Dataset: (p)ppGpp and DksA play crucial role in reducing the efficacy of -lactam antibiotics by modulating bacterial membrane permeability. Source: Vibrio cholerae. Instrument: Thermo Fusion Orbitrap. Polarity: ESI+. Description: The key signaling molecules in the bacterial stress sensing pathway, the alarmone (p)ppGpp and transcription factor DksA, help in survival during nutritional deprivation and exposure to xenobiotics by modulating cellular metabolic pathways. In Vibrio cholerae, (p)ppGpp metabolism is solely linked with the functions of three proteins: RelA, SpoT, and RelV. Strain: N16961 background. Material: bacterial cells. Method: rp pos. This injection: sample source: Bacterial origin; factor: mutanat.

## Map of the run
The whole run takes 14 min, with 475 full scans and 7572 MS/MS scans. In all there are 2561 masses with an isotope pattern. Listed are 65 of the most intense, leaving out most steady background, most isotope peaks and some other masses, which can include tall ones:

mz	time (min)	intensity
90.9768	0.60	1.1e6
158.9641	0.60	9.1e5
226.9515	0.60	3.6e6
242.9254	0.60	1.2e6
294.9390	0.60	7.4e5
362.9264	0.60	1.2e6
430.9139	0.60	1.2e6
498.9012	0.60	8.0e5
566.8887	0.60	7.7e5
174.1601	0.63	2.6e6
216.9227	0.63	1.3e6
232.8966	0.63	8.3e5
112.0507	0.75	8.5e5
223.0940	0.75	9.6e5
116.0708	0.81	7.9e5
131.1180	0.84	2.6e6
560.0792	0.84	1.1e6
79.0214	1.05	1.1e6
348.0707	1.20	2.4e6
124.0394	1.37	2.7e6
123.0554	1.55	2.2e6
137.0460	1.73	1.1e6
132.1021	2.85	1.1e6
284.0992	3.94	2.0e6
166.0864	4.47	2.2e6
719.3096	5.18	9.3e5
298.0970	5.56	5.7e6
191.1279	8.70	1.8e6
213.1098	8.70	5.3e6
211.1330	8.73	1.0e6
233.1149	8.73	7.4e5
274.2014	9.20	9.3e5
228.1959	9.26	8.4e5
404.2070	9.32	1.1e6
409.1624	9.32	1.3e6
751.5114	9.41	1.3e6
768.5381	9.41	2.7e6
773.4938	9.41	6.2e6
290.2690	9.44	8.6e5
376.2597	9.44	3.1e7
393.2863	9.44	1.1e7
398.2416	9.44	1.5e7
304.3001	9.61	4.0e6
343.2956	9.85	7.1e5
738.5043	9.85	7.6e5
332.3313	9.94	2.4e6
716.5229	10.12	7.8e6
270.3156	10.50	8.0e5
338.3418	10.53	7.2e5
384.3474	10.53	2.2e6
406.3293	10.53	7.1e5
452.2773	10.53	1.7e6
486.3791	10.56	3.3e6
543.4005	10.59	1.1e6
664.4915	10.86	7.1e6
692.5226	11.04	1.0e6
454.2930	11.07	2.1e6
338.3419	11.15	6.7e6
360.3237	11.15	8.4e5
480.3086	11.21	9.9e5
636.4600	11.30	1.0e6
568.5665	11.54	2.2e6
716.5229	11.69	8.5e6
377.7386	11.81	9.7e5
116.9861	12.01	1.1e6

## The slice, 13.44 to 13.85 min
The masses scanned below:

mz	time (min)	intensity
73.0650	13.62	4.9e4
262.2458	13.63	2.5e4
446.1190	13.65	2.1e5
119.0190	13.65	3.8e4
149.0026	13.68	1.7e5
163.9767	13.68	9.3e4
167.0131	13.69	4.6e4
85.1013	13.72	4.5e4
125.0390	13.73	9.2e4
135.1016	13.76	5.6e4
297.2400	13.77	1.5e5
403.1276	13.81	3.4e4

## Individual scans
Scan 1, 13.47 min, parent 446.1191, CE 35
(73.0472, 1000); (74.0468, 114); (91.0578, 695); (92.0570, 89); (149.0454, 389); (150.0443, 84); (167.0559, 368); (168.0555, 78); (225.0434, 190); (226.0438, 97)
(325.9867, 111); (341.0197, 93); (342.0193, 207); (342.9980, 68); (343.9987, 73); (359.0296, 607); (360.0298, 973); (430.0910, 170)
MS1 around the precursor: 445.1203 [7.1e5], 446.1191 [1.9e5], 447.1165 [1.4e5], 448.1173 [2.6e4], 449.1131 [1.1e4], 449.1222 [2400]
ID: Reads as siloxane background ion. (p = 0.95)

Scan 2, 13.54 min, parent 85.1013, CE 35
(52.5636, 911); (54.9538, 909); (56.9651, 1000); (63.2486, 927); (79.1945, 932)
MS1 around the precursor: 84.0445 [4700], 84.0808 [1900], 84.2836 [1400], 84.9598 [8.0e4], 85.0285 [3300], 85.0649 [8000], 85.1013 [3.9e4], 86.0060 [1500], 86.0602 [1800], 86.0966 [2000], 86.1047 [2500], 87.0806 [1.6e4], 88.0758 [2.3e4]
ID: Composition C6H13+; not identified further. A better scan would help confirm this. Some main peaks are unassigned, so the spectrum may be mixed. The spectrum may be mixed.

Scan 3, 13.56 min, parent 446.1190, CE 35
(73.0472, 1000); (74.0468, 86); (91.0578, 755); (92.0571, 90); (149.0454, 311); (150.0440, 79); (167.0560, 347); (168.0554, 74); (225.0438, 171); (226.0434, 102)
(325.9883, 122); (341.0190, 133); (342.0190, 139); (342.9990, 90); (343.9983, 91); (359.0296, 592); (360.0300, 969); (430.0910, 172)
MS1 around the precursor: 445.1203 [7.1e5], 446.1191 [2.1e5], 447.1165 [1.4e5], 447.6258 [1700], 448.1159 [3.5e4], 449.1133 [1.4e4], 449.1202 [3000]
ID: Reads as siloxane background ion. (p = 0.95)

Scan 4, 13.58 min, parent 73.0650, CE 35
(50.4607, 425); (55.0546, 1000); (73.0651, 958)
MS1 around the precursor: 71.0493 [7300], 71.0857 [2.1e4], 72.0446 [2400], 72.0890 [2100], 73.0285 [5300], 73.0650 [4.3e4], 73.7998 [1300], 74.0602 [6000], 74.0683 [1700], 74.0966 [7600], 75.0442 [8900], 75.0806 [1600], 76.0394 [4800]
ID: Composition C4H9O+; not identified further. A better scan would help confirm this. (p = 0.97).
Structure candidates for C4H8O [M+H]+, most likely first:
  2-methylpropanal, CC(C)C=O (0.13)
  Butanone, CCC(C)=O (0.07)
  Butanal, CCCC=O (0.04)
  none of these (0.76)
Fragment ions:
  55.0546 C4H7+ loss of H2O
  73.0651 C4H9O+ (precursor)

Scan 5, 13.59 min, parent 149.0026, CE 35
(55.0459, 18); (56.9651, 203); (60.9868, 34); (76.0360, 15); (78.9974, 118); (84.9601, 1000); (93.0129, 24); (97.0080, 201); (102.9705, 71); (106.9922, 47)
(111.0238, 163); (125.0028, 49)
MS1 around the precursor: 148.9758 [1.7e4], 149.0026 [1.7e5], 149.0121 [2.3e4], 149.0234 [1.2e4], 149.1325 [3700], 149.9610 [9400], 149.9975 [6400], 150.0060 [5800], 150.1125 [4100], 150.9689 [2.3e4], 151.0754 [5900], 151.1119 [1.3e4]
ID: Likely calcium adduct ion: CaC5H5N2O+. (p = 0.70)

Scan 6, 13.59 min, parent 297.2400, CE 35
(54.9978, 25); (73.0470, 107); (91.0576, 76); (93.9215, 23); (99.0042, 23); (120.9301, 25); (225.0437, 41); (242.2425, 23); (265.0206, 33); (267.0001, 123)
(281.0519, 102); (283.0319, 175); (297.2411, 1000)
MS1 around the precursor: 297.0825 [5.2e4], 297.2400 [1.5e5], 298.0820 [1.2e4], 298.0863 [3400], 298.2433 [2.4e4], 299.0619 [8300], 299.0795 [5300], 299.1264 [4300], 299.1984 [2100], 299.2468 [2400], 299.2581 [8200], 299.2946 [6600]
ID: Composition C16H34NaO3+; not identified further. This ion alone may not settle the call.

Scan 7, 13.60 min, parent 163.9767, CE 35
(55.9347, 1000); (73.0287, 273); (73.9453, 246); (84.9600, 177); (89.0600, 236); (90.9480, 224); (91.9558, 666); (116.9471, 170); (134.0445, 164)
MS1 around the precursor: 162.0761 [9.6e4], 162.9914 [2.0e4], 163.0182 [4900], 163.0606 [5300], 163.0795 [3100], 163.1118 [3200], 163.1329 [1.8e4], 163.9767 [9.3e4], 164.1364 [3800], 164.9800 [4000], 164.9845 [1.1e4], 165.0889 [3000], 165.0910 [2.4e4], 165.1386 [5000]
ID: Reads as inorganic or metal-containing ion. (p = 0.80)

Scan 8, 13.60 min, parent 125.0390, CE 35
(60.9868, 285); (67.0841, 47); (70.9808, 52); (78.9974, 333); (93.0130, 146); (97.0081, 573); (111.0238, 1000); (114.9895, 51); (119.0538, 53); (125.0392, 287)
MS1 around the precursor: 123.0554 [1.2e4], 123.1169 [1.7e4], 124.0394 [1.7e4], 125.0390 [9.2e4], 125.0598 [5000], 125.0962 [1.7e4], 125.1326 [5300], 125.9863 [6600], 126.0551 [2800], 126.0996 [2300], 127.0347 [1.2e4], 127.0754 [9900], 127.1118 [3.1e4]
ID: Likely aluminium adduct ion: AlC2H10O4+. (p = 0.86)

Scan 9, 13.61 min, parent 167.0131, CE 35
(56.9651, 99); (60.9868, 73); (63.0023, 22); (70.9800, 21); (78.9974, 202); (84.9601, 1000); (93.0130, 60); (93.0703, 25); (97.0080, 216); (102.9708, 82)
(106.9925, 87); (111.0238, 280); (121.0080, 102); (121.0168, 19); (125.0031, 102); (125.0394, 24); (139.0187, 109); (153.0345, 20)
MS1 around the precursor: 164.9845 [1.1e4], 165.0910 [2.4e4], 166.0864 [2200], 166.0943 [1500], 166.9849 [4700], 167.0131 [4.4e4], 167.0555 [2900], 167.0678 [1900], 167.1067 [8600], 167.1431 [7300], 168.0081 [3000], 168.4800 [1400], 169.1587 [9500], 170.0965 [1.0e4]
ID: Likely calcium adduct ion: CaC5H7N2O2+. (p = 0.70)

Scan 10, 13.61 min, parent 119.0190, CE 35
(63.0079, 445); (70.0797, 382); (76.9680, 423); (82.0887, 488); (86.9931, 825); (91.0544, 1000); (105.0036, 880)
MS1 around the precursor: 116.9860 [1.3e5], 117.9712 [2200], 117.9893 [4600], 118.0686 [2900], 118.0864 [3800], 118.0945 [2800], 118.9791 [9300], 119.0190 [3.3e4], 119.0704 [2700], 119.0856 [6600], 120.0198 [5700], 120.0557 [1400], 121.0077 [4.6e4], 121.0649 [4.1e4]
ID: Likely magnesium adduct ion: MgC2H7O4+. A better scan would help confirm this. (p = 0.73)

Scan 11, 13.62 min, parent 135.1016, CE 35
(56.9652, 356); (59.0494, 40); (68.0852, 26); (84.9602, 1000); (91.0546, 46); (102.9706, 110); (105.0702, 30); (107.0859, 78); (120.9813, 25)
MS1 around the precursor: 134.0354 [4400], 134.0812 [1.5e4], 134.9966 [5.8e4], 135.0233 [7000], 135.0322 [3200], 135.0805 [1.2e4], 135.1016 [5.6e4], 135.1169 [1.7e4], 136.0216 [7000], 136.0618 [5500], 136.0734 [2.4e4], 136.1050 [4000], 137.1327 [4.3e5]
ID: Tentative composition C6H15O3+. Some main peaks are unassigned, so the spectrum may be mixed. The spectrum may be mixed.

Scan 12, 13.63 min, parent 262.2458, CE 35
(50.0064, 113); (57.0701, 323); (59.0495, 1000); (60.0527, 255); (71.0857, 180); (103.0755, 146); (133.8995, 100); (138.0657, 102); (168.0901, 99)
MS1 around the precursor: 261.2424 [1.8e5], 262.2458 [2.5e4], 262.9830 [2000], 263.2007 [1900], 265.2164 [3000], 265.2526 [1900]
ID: Ion C15H33O3+, likely [M+H]+ of C15H32O3; structure open. The selected precursor is its M+1 isotope peak. (p = 0.90)

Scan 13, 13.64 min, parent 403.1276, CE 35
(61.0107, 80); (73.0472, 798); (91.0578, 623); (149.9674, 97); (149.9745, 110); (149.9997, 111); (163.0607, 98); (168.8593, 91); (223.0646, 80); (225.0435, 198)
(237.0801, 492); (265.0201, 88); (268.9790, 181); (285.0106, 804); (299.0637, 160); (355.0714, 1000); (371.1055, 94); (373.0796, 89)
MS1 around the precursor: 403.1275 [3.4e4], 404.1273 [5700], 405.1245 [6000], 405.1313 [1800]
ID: Reads as siloxane background ion. (p = 0.95)

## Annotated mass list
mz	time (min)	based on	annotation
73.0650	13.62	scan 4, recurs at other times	probably C4H9O+ (perhaps background, or a peak's tail)
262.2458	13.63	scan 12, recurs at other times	perhaps an isotope peak of C15H33O3+ (perhaps background, or a peak's tail)
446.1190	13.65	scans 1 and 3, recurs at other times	probably a siloxane background ion (perhaps background, or a peak's tail)
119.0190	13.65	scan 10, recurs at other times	probably a magnesium adduct ion (perhaps background, or a peak's tail)
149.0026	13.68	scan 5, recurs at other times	probably a calcium adduct ion (perhaps background, or a peak's tail)
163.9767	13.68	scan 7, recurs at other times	probably an inorganic or metal-containing ion (perhaps background, or a peak's tail)
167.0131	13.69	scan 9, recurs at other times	probably a calcium adduct ion (perhaps background, or a peak's tail)
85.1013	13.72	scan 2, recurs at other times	probably C6H13+ (the spectrum may be mixed) (perhaps background, or a peak's tail)
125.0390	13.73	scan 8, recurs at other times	probably an aluminium adduct ion (perhaps background, or a peak's tail)
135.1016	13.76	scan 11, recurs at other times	tentatively C6H15O3+ (the spectrum may be mixed) (perhaps background, or a peak's tail)
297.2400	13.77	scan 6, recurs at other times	probably C16H34NaO3+ (perhaps background, or a peak's tail)
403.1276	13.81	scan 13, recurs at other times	probably a siloxane background ion (perhaps background, or a peak's tail)